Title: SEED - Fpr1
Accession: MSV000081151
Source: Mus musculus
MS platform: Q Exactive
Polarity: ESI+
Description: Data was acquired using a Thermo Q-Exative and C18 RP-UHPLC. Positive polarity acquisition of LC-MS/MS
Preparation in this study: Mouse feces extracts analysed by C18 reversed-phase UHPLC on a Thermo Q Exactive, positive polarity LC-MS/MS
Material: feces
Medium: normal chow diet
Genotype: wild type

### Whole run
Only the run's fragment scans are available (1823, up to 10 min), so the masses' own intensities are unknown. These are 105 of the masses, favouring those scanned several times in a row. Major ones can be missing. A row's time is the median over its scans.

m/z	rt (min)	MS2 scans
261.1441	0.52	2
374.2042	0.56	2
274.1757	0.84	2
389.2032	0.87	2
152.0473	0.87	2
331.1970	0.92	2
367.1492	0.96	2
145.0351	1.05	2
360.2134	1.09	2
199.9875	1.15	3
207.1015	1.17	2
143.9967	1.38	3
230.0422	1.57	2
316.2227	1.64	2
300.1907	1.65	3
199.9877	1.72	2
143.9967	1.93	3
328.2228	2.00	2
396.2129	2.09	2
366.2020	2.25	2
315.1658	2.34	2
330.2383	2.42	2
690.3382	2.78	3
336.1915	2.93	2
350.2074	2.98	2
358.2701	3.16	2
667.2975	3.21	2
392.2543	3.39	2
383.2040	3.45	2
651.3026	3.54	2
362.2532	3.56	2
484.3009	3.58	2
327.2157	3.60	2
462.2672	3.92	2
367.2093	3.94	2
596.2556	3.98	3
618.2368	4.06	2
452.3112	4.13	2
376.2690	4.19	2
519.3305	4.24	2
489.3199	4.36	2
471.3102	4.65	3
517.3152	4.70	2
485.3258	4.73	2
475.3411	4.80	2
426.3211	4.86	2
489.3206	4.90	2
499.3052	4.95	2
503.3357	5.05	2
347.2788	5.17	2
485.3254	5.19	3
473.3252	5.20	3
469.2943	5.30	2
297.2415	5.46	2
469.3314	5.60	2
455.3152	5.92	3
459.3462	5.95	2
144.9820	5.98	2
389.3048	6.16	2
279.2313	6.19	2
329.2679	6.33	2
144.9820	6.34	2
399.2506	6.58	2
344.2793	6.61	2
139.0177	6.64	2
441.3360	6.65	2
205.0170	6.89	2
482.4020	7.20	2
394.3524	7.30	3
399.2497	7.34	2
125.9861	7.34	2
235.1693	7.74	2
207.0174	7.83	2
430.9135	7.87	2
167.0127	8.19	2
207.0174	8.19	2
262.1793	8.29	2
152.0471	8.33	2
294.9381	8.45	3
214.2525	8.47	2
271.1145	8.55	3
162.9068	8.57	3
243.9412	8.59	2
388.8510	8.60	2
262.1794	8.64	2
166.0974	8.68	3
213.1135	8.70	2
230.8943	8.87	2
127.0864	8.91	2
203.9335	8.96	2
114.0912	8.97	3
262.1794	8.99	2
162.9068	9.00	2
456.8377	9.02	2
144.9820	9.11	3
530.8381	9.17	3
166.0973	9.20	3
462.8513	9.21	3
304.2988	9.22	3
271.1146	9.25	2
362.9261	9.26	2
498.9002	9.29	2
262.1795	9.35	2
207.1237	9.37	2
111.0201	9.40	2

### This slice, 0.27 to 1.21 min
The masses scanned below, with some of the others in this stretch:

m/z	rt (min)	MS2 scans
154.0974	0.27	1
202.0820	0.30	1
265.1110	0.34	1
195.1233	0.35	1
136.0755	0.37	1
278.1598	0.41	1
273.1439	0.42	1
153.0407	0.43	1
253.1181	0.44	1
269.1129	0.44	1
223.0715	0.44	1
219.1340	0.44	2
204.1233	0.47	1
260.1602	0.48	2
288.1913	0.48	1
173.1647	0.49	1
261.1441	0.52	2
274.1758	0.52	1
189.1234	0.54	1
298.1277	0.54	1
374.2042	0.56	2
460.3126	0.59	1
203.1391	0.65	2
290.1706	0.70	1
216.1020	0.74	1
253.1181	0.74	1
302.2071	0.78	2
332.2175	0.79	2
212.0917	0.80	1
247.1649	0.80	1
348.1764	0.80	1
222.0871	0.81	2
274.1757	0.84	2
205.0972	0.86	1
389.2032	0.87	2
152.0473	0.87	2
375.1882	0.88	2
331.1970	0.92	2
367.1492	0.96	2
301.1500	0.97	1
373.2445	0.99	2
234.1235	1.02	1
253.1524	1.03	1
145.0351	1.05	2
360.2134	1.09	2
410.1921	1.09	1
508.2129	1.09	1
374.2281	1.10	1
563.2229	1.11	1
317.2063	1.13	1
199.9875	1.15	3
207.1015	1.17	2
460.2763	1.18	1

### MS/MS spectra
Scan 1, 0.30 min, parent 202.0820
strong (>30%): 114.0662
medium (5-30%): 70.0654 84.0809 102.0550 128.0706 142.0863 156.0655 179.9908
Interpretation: Tentative composition C7H12N3O4+. This ion alone may not settle the call.
Peak formulas, by exact mass:
m/z 128.0706 C6H10NO2+ loss of CH2N2O2
m/z 114.0662 C4H8N3O+ loss of C3H4O3
m/z 102.0550 C4H8NO2+
m/z 84.0809 C5H10N+
m/z 70.0654 C4H8N+

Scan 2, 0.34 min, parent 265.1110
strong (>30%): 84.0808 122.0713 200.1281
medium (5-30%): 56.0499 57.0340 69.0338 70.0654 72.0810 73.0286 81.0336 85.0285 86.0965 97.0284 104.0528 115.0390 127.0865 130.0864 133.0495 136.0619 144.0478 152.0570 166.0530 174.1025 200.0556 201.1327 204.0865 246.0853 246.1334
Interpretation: Tentative composition C12H17N4OS+. Class: Diazines.
Peak formulas, by exact mass:
m/z 174.1025 C10H12N3+ loss of C2H5NOS
m/z 144.0478 C6H10NOS+
m/z 127.0865 C6H11N2O+
m/z 122.0713 C6H8N3+
m/z 104.0528 C4H10NS+
m/z 86.0965 C5H12N+
m/z 84.0808 C5H10N+
m/z 81.0336 C5H5O+
m/z 72.0810 C4H10N+
m/z 70.0654 C4H8N+
m/z 69.0338 C4H5O+
m/z 57.0340 C3H5O+
m/z 56.0499 C3H6N+

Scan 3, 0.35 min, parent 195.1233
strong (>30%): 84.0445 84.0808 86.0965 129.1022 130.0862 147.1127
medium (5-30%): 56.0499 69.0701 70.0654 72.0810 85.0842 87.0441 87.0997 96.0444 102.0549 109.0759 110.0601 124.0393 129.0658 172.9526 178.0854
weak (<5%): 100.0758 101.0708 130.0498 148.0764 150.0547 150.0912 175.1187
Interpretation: Tentative composition C9H15N4O+. This ion alone may not settle the call.
Peak formulas, by exact mass:
m/z 129.1022 C6H13N2O+ loss of C3H2N2
m/z 110.0601 C6H8NO+ loss of C3H7N3
m/z 109.0759 C6H9N2+ loss of C3H6N2O
m/z 101.0708 C4H9N2O+ loss of C5H6N2
m/z 100.0758 C5H10NO+ loss of C4H5N3
m/z 96.0444 C5H6NO+ loss of C4H9N3
m/z 86.0965 C5H12N+
m/z 84.0808 C5H10N+
m/z 84.0445 C4H6NO+
m/z 72.0810 C4H10N+
m/z 70.0654 C4H8N+
m/z 69.0701 C5H9+
m/z 56.0499 C3H6N+

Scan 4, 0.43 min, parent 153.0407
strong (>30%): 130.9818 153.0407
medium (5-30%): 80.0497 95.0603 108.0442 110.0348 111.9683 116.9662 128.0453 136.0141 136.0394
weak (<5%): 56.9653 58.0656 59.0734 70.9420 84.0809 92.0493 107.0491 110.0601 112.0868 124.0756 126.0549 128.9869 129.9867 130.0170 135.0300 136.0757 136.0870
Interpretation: Tentative composition C5H5N4O2+.

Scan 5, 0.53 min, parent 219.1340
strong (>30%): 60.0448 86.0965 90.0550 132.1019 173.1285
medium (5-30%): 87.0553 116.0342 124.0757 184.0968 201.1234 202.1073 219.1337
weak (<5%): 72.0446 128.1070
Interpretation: Putatively Serylleucine (C9H18N2O4, [M+H]+): CC(C)CC(NC(=O)C(N)CO)C(=O)O No standard was run, so an isomer is possible. (Organic acids and derivatives / Carboxylic acids and derivatives).
Peak formulas, by exact mass:
m/z 219.1337 C9H19N2O4+ precursor
m/z 202.1073 C9H16NO4+ loss of NH3
m/z 201.1234 C9H17N2O3+ loss of H2O
m/z 184.0968 C9H14NO3+ loss of H2O + NH3
m/z 173.1285 C8H17N2O2+ loss of CH2O2
m/z 132.1019 C6H14NO2+ loss of C3H5NO2
m/z 128.1070 C7H14NO+ loss of C2H5NO3
m/z 90.0550 C3H8NO2+
m/z 87.0553 C3H7N2O+
m/z 86.0965 C5H12N+
m/z 60.0448 C2H6NO+

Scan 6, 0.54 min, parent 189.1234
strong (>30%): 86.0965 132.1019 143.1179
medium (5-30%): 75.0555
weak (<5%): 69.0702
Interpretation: Likely formula C8H16N2O3 ([M+H]+, ion C8H17N2O3+). Class: Carboxylic acids and derivatives.
Candidates for C8H16N2O3 [M+H]+, with the chance of each:
Gly-Ile, CCC(C)C(NC(=O)CN)C(=O)O, p=0.15
Gly-Leu, CC(C)CC(NC(=O)CN)C(=O)O, p=0.12
not listed, p=0.73
Peak formulas, by exact mass:
m/z 143.1179 C7H15N2O+ loss of CH2O2
m/z 132.1019 C6H14NO2+ loss of C2H3NO
m/z 86.0965 C5H12N+
m/z 75.0555 C2H7N2O+
m/z 69.0702 C5H9+

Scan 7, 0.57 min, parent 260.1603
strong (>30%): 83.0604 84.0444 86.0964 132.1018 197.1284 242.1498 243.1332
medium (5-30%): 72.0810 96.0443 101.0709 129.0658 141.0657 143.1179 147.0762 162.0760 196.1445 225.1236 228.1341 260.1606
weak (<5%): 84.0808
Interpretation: Likely formula C11H21N3O4 ([M+H]+, ion C11H22N3O4+). Class: Carboxylic acids and derivatives.
Candidates for C11H21N3O4 [M+H]+, with the chance of each:
Gln-Ile, CCC(C)C(NC(=O)C(N)CCC(N)=O)C(=O)O, p=0.10
Gln-Leu, CC(C)CC(NC(=O)C(N)CCC(N)=O)C(=O)O, p=0.06
not listed, p=0.84
Peak formulas, by exact mass:
m/z 260.1606 C11H22N3O4+ precursor
m/z 243.1332 C11H19N2O4+ loss of NH3
m/z 242.1498 C11H20N3O3+ loss of H2O
m/z 228.1341 C10H18N3O3+ loss of CH4O
m/z 225.1236 C11H17N2O3+ loss of H2O + NH3
m/z 197.1284 C10H17N2O2+ loss of CH5NO2
m/z 196.1445 C10H18N3O+ loss of CH2O2 + H2O
m/z 162.0760 C6H12NO4+ loss of C5H10N2
m/z 147.0762 C5H11N2O3+
m/z 143.1179 C7H15N2O+
m/z 141.0657 C6H9N2O2+
m/z 132.1018 C6H14NO2+
m/z 129.0658 C5H9N2O2+
m/z 101.0709 C4H9N2O+
m/z 96.0443 C5H6NO+
m/z 86.0964 C5H12N+
m/z 84.0808 C5H10N+
m/z 84.0444 C4H6NO+
m/z 83.0604 C4H7N2+
m/z 72.0810 C4H10N+

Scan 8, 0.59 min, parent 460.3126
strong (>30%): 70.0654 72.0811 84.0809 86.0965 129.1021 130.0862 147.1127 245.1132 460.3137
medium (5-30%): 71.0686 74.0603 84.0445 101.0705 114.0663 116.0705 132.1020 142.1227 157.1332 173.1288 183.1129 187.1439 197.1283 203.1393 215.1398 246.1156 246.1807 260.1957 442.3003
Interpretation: Likely formula C21H41N5O6 ([M+H]+, ion C21H42N5O6+). Class: Polypeptides.
Candidates for C21H41N5O6 [M+H]+, with the chance of each:
CC(C)CC(N)C(=O)NC(C(=O)NC(C(=O)NC(CCCCN)C(=O)O)C(C)C)C(C)O (in silico), p=0.06
CC(C)CC(NC(=O)C(NC(=O)C(N)C(C)C)C(C)O)C(=O)NC(CCCCN)C(=O)O (in silico), p=0.04
not listed, p=0.90
Peak formulas, by exact mass:
m/z 460.3137 C21H42N5O6+ precursor
m/z 442.3003 C21H40N5O5+ loss of H2O
m/z 260.1957 C12H26N3O3+
m/z 246.1807 C11H24N3O3+
m/z 245.1132 C10H17N2O5+
m/z 215.1398 C10H19N2O3+
m/z 203.1393 C9H19N2O3+
m/z 197.1283 C10H17N2O2+
m/z 187.1439 C9H19N2O2+
m/z 183.1129 C9H15N2O2+
m/z 173.1288 C8H17N2O2+
m/z 157.1332 C8H17N2O+
m/z 147.1127 C6H15N2O2+
m/z 142.1227 C8H16NO+
m/z 132.1020 C6H14NO2+
m/z 130.0862 C6H12NO2+
m/z 129.1021 C6H13N2O+
m/z 116.0705 C5H10NO2+
m/z 114.0663 C4H8N3O+
m/z 101.0705 C4H9N2O+
m/z 86.0965 C5H12N+
m/z 84.0809 C5H10N+
m/z 84.0445 C4H6NO+
m/z 74.0603 C3H8NO+
m/z 72.0811 C4H10N+
m/z 70.0654 C4H8N+

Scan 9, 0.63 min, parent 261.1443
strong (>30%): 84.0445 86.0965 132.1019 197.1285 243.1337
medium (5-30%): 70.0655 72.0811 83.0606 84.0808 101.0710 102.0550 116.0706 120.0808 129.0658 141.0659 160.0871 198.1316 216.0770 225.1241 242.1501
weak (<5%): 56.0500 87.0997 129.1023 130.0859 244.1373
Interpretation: Likely formula C11H20N2O5 ([M+H]+, ion C11H21N2O5+). Class: Carboxylic acids and derivatives.
Candidates for C11H20N2O5 [M+H]+, with the chance of each:
glutamylisoleucine, CCC(C)C(NC(=O)C(N)CCC(=O)O)C(=O)O, p=0.43
Glu-Leu, CC(C)CC(NC(=O)C(N)CCC(=O)O)C(=O)O, p=0.03
gamma-Glu-Ile, CCC(C)C(NC(=O)CCC(N)C(=O)O)C(=O)O, p=0.03
not listed, p=0.51
Peak formulas, by exact mass:
m/z 243.1337 C11H19N2O4+ loss of H2O
m/z 225.1241 C11H17N2O3+ loss of 2 H2O
m/z 197.1285 C10H17N2O2+ loss of CH2O2 + H2O
m/z 141.0659 C6H9N2O2+
m/z 132.1019 C6H14NO2+
m/z 130.0859 C6H12NO2+
m/z 129.1023 C6H13N2O+
m/z 129.0658 C5H9N2O2+
m/z 120.0808 C8H10N+
m/z 116.0706 C5H10NO2+
m/z 102.0550 C4H8NO2+
m/z 101.0710 C4H9N2O+
m/z 86.0965 C5H12N+
m/z 84.0808 C5H10N+
m/z 84.0445 C4H6NO+
m/z 83.0606 C4H7N2+
m/z 72.0811 C4H10N+
m/z 70.0655 C4H8N+
m/z 56.0500 C3H6N+

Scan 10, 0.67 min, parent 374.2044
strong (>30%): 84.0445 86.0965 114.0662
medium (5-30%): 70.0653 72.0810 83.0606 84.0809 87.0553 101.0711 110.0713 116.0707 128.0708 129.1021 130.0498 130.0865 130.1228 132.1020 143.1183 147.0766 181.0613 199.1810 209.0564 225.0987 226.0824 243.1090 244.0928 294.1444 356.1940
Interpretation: Likely formula C15H27N5O6 ([M+H]+, ion C15H28N5O6+). Class: Polypeptides.
Peak formulas, by exact mass:
m/z 356.1940 C15H26N5O5+ loss of H2O
m/z 294.1444 C14H20N3O4+
m/z 244.0928 C9H14N3O5+
m/z 243.1090 C9H15N4O4+
m/z 226.0824 C9H12N3O4+
m/z 225.0987 C9H13N4O3+
m/z 199.1810 C11H23N2O+
m/z 181.0613 C8H9N2O3+
m/z 147.0766 C5H11N2O3+
m/z 143.1183 C7H15N2O+
m/z 132.1020 C6H14NO2+
m/z 130.1228 C7H16NO+
m/z 130.0865 C6H12NO2+
m/z 130.0498 C5H8NO3+
m/z 129.1021 C6H13N2O+
m/z 128.0708 C6H10NO2+
m/z 114.0662 C4H8N3O+
m/z 110.0713 C5H8N3+
m/z 101.0711 C4H9N2O+
m/z 87.0553 C3H7N2O+
m/z 86.0965 C5H12N+
m/z 84.0809 C5H10N+
m/z 84.0445 C4H6NO+
m/z 83.0606 C4H7N2+
m/z 72.0810 C4H10N+
m/z 70.0653 C4H8N+

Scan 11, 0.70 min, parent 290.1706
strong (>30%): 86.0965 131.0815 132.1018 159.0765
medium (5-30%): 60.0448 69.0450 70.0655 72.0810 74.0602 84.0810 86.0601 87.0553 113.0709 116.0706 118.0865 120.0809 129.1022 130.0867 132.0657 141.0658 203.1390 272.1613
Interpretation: Likely formula C12H23N3O5 ([M+H]+, ion C12H24N3O5+). Class: Carboxylic acids and derivatives.
Candidates for C12H23N3O5 [M+H]+, with the chance of each:
Gly-Thr-Leu, CC(C)CC(NC(=O)C(NC(=O)CN)C(C)O)C(=O)O, p=0.15
Gly-Thr-Ile, CCC(C)C(NC(=O)C(NC(=O)CN)C(C)O)C(=O)O, p=0.03
not listed, p=0.82
Peak formulas, by exact mass:
m/z 272.1613 C12H22N3O4+ loss of H2O
m/z 203.1390 C9H19N2O3+ loss of C3H5NO2
m/z 159.0765 C6H11N2O3+
m/z 141.0658 C6H9N2O2+
m/z 132.1018 C6H14NO2+
m/z 132.0657 C5H10NO3+
m/z 131.0815 C5H11N2O2+
m/z 130.0867 C6H12NO2+
m/z 129.1022 C6H13N2O+
m/z 120.0809 C8H10N+
m/z 118.0865 C5H12NO2+
m/z 116.0706 C5H10NO2+
m/z 113.0709 C5H9N2O+
m/z 87.0553 C3H7N2O+
m/z 86.0965 C5H12N+
m/z 86.0601 C4H8NO+
m/z 84.0810 C5H10N+
m/z 74.0602 C3H8NO+
m/z 72.0810 C4H10N+
m/z 70.0655 C4H8N+
m/z 69.0450 C3H5N2+
m/z 60.0448 C2H6NO+

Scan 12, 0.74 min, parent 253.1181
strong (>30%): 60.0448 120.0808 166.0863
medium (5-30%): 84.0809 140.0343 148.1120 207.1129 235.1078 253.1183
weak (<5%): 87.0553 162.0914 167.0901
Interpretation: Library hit: Ser-phe; C12H16N2O4; [M+H]+; C(Cc1ccccc1)(NC(=O)C(N)CO)C(=O)O. Class: Carboxylic acids and derivatives.
Peak formulas, by exact mass:
m/z 253.1183 C12H17N2O4+ precursor
m/z 235.1078 C12H15N2O3+ loss of H2O
m/z 207.1129 C11H15N2O2+ loss of CH2O2
m/z 166.0863 C9H12NO2+ (*NC(Cc1ccccc1)C(=O)O)
m/z 162.0914 C10H12NO+ loss of C2H5NO3
m/z 120.0808 C8H10N+ phenylalanine immonium
m/z 87.0553 C3H7N2O+
m/z 84.0809 C5H10N+
m/z 60.0448 C2H6NO+

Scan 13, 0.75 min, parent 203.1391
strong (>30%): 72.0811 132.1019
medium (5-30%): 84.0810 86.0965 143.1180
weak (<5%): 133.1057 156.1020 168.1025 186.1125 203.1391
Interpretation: Composition C9H19N2O3+; not identified further. Class: Carboxylic acids and derivatives.
Peak formulas, by exact mass:
m/z 203.1391 C9H19N2O3+ precursor
m/z 186.1125 C9H16NO3+ loss of NH3
m/z 168.1025 C9H14NO2+ loss of H2O + NH3
m/z 156.1020 C8H14NO2+ loss of CH5NO
m/z 143.1180 C7H15N2O+ loss of C2H4O2
m/z 132.1019 C6H14NO2+ loss of C3H5NO
m/z 86.0965 C5H12N+
m/z 84.0810 C5H10N+
m/z 72.0811 C4H10N+

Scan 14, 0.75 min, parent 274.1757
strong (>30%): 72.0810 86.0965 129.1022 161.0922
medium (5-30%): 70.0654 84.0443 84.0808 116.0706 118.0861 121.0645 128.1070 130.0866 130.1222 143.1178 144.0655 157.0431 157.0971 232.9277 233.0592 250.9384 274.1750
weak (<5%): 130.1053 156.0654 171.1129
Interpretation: Likely formula C12H23N3O4 ([M+H]+, ion C12H24N3O4+).
Candidates for C12H23N3O4 [M+H]+, with the chance of each:
Gly-Val-Val, CC(C)C(NC(=O)C(NC(=O)CN)C(C)C)C(=O)O, p=0.24
not listed, p=0.76
Peak formulas, by exact mass:
m/z 274.1750 C12H24N3O4+ precursor
m/z 171.1129 C8H15N2O2+
m/z 161.0922 C6H13N2O3+
m/z 157.0971 C7H13N2O2+
m/z 156.0654 C7H10NO3+
m/z 144.0655 C6H10NO3+
m/z 143.1178 C7H15N2O+
m/z 130.1222 C7H16NO+
m/z 130.0866 C6H12NO2+
m/z 129.1022 C6H13N2O+
m/z 128.1070 C7H14NO+
m/z 121.0645 C8H9O+
m/z 118.0861 C5H12NO2+
m/z 116.0706 C5H10NO2+
m/z 86.0965 C5H12N+
m/z 84.0808 C5H10N+
m/z 84.0443 C4H6NO+
m/z 72.0810 C4H10N+
m/z 70.0654 C4H8N+

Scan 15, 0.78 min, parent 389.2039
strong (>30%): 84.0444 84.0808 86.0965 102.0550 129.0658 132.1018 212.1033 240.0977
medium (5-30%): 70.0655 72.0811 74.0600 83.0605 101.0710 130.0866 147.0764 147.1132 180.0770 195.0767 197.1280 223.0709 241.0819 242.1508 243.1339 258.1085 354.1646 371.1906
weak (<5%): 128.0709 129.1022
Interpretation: Likely formula C16H28N4O7 ([M+H]+, ion C16H29N4O7+).
Candidates for C16H28N4O7 [M+H]+, with the chance of each:
Gln-Glu-Ile, CCC(C)C(NC(=O)C(CCC(=O)O)NC(=O)C(N)CCC(N)=O)C(=O)O, p=0.06
Glu-Gln-Ile, CCC(C)C(NC(=O)C(CCC(N)=O)NC(=O)C(N)CCC(=O)O)C(=O)O, p=0.04
not listed, p=0.90
Peak formulas, by exact mass:
m/z 371.1906 C16H27N4O6+ loss of H2O
m/z 354.1646 C16H24N3O6+ loss of H2O + NH3
m/z 258.1085 C10H16N3O5+
m/z 243.1339 C11H19N2O4+
m/z 242.1508 C11H20N3O3+
m/z 241.0819 C10H13N2O5+
m/z 240.0977 C10H14N3O4+
m/z 212.1033 C9H14N3O3+
m/z 197.1280 C10H17N2O2+
m/z 195.0767 C9H11N2O3+
m/z 180.0770 C8H10N3O2+
m/z 147.1132 C6H15N2O2+
m/z 147.0764 C5H11N2O3+
m/z 132.1018 C6H14NO2+
m/z 130.0866 C6H12NO2+
m/z 129.1022 C6H13N2O+
m/z 129.0658 C5H9N2O2+
m/z 128.0709 C6H10NO2+
m/z 102.0550 C4H8NO2+
m/z 101.0710 C4H9N2O+
m/z 86.0965 C5H12N+
m/z 84.0808 C5H10N+
m/z 84.0444 C4H6NO+
m/z 83.0605 C4H7N2+
m/z 74.0600 C3H8NO+
m/z 72.0811 C4H10N+
m/z 70.0655 C4H8N+

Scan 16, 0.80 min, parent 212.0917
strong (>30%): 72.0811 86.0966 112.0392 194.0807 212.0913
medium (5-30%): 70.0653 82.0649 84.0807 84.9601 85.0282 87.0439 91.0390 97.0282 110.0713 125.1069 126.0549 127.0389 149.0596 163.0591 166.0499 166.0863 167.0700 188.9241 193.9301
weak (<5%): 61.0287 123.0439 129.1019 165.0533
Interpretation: Composition C10H14NO4+; not identified further.
Peak formulas, by exact mass:
m/z 212.0913 C10H14NO4+ precursor
m/z 194.0807 C10H12NO3+ loss of H2O
m/z 167.0700 C9H11O3+ loss of CH3NO
m/z 166.0863 C9H12NO2+ loss of CH2O2
m/z 166.0499 C8H8NO3+ loss of C2H6O
m/z 149.0596 C9H9O2+ loss of CH5NO2
m/z 127.0389 C6H7O3+ loss of C4H7NO
m/z 126.0549 C6H8NO2+ loss of C4H6O2
m/z 123.0439 C7H7O2+ loss of C3H7NO2
m/z 112.0392 C5H6NO2+
m/z 97.0282 C5H5O2+
m/z 91.0390 C3H7O3+
m/z 87.0439 C4H7O2+
m/z 85.0282 C4H5O2+
m/z 84.0807 C5H10N+
m/z 82.0649 C5H8N+
m/z 72.0811 C4H10N+
m/z 70.0653 C4H8N+
m/z 61.0287 C2H5O2+

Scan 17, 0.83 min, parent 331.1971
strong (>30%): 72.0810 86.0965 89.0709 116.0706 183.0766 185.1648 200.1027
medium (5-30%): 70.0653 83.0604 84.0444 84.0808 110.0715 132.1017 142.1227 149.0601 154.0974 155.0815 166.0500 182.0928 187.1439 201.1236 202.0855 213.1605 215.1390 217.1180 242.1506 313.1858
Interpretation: Likely formula C14H26N4O5 ([M+H]+, ion C14H27N4O5+).
Candidates for C14H26N4O5 [M+H]+, with the chance of each:
Ala-Gln-Ile, CCC(C)C(NC(=O)C(CCC(N)=O)NC(=O)C(C)N)C(=O)O, p=0.07
Ala-Gln-Leu, CC(C)CC(NC(=O)C(CCC(N)=O)NC(=O)C(C)N)C(=O)O, p=0.05
not listed, p=0.88
Peak formulas, by exact mass:
m/z 313.1858 C14H25N4O4+ loss of H2O
m/z 242.1506 C11H20N3O3+ loss of C3H7NO2
m/z 217.1180 C9H17N2O4+
m/z 215.1390 C10H19N2O3+
m/z 213.1605 C11H21N2O2+
m/z 202.0855 C12H12NO2+
m/z 201.1236 C9H17N2O3+
m/z 200.1027 C8H14N3O3+
m/z 187.1439 C9H19N2O2+
m/z 185.1648 C10H21N2O+
m/z 183.0766 C8H11N2O3+
m/z 182.0928 C8H12N3O2+
m/z 166.0500 C8H8NO3+
m/z 155.0815 C7H11N2O2+
m/z 154.0974 C7H12N3O+
m/z 149.0601 C9H9O2+
m/z 142.1227 C8H16NO+
m/z 132.1017 C6H14NO2+
m/z 116.0706 C5H10NO2+
m/z 110.0715 C5H8N3+
m/z 89.0709 C3H9N2O+
m/z 86.0965 C5H12N+
m/z 84.0808 C5H10N+
m/z 84.0444 C4H6NO+
m/z 83.0604 C4H7N2+
m/z 72.0810 C4H10N+
m/z 70.0653 C4H8N+

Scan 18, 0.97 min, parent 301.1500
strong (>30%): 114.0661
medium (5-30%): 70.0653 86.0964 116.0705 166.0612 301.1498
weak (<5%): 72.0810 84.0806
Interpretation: Likely formula C12H20N4O5 ([M+H]+, ion C12H21N4O5+).
Peak formulas, by exact mass:
m/z 301.1498 C12H21N4O5+ precursor
m/z 166.0612 C7H8N3O2+
m/z 114.0661 C4H8N3O+
m/z 86.0964 C5H12N+
m/z 84.0806 C5H10N+
m/z 72.0810 C4H10N+
m/z 70.0653 C4H8N+

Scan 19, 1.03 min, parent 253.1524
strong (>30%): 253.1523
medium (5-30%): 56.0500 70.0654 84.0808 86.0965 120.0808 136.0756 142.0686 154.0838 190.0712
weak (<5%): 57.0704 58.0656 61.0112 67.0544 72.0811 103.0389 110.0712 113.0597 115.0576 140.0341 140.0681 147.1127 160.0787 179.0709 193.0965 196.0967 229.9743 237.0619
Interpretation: Low-mass fragments fit 147.1127 C6H15N2O2+, 113.0597 C6H9O2+, 103.0389 C4H7O3+, 86.0965 C5H12N+, 84.0808 C5H10N+, 72.0811 C4H10N+, 70.0654 C4H8N+, 67.0544 C5H7+, 58.0656 C3H8N+, 57.0704 C4H9+, 56.0500 C3H6N+. Possible markers: 86.0965 (leucine or isoleucine immonium), 84.0808 (lysine or pipecolate immonium), 70.0654 (proline immonium).

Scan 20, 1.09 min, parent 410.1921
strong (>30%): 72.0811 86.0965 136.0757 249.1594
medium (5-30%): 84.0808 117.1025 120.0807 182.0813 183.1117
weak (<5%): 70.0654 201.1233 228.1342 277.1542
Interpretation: Likely formula C19H27N3O7 ([M+H]+, ion C19H28N3O7+). Class: Polypeptides.
Candidates for C19H27N3O7 [M+H]+, with the chance of each:
Leu-Asp-Tyr, CC(C)CC(N)C(=O)NC(CC(=O)O)C(=O)NC(Cc1ccc(O)cc1)C(=O)O, p=0.05
Asp-Leu-Tyr, CC(C)CC(NC(=O)C(N)CC(=O)O)C(=O)NC(Cc1ccc(O)cc1)C(=O)O, p=0.04
Glu-Val-Tyr, CC(C)C(NC(=O)C(N)CCC(=O)O)C(=O)NC(Cc1ccc(O)cc1)C(=O)O, p=0.03
not listed, p=0.88
Peak formulas, by exact mass:
m/z 277.1542 C15H21N2O3+
m/z 249.1594 C14H21N2O2+
m/z 228.1342 C10H18N3O3+
m/z 201.1233 C9H17N2O3+
m/z 182.0813 C9H12NO3+
m/z 136.0757 C8H10NO+
m/z 120.0807 C8H10N+
m/z 117.1025 C5H13N2O+
m/z 86.0965 C5H12N+
m/z 84.0808 C5H10N+
m/z 72.0811 C4H10N+
m/z 70.0654 C4H8N+

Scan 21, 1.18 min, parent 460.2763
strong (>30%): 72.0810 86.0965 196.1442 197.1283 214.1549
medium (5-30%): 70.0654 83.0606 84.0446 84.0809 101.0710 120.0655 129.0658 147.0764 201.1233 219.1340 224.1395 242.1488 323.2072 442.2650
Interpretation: Likely formula C20H37N5O7 ([M+H]+, ion C20H38N5O7+).
Peak formulas, by exact mass:
m/z 442.2650 C20H36N5O6+ loss of H2O
m/z 242.1488 C11H20N3O3+
m/z 224.1395 C11H18N3O2+
m/z 219.1340 C9H19N2O4+
m/z 214.1549 C10H20N3O2+
m/z 201.1233 C9H17N2O3+
m/z 197.1283 C10H17N2O2+
m/z 196.1442 C10H18N3O+
m/z 147.0764 C5H11N2O3+
m/z 129.0658 C5H9N2O2+
m/z 120.0655 C4H10NO3+
m/z 101.0710 C4H9N2O+
m/z 86.0965 C5H12N+
m/z 84.0809 C5H10N+
m/z 84.0446 C4H6NO+
m/z 83.0606 C4H7N2+
m/z 72.0810 C4H10N+
m/z 70.0654 C4H8N+

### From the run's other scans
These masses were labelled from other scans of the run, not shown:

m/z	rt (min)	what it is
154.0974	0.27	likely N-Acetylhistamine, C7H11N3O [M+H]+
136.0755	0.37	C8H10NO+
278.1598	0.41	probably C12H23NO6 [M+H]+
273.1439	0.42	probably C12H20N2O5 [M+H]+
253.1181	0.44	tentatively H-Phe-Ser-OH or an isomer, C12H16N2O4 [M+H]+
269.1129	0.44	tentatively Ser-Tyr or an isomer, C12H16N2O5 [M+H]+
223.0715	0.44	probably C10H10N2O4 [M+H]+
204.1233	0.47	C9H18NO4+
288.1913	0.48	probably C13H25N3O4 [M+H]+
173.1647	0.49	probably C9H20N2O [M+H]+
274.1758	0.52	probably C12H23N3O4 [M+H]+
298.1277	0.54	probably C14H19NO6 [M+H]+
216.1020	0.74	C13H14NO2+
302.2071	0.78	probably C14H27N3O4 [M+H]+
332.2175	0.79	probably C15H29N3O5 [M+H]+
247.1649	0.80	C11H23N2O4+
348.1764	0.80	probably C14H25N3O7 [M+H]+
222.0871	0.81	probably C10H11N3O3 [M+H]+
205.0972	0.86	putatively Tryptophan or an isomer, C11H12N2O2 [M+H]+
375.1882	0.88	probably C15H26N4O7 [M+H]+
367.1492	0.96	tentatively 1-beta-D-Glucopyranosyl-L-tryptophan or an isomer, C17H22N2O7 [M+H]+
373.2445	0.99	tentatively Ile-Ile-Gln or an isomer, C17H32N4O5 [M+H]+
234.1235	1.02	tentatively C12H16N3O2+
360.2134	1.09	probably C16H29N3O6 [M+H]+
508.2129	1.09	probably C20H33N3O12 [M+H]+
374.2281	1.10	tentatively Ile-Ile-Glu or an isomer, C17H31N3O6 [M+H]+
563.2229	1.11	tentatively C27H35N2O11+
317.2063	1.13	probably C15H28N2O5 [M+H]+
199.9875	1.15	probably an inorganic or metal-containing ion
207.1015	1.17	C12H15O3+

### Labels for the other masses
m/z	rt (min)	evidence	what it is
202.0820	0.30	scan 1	tentatively C7H12N3O4+
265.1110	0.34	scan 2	tentatively C12H17N4OS+
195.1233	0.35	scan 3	tentatively C9H15N4O+
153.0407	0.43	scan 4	tentatively C5H5N4O2+
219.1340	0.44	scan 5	putatively Serylleucine or an isomer, C9H18N2O4 [M+H]+
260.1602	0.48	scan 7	probably C11H21N3O4 [M+H]+
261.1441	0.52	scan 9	probably C11H20N2O5 [M+H]+
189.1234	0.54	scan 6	probably C8H16N2O3 [M+H]+
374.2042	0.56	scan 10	probably C15H27N5O6 [M+H]+
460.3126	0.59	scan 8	probably C21H41N5O6 [M+H]+
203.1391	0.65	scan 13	C9H19N2O3+
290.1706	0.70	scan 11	probably C12H23N3O5 [M+H]+
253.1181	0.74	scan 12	putatively Ser-phe, C12H16N2O4 [M+H]+
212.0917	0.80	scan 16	C10H14NO4+
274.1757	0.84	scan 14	probably C12H23N3O4 [M+H]+
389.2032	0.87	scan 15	probably C16H28N4O7 [M+H]+
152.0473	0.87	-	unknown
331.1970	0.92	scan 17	probably C14H26N4O5 [M+H]+
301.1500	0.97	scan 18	probably C12H20N4O5 [M+H]+
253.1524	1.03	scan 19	unknown
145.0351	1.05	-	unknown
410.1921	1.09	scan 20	probably C19H27N3O7 [M+H]+
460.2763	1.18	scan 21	probably C20H37N5O7 [M+H]+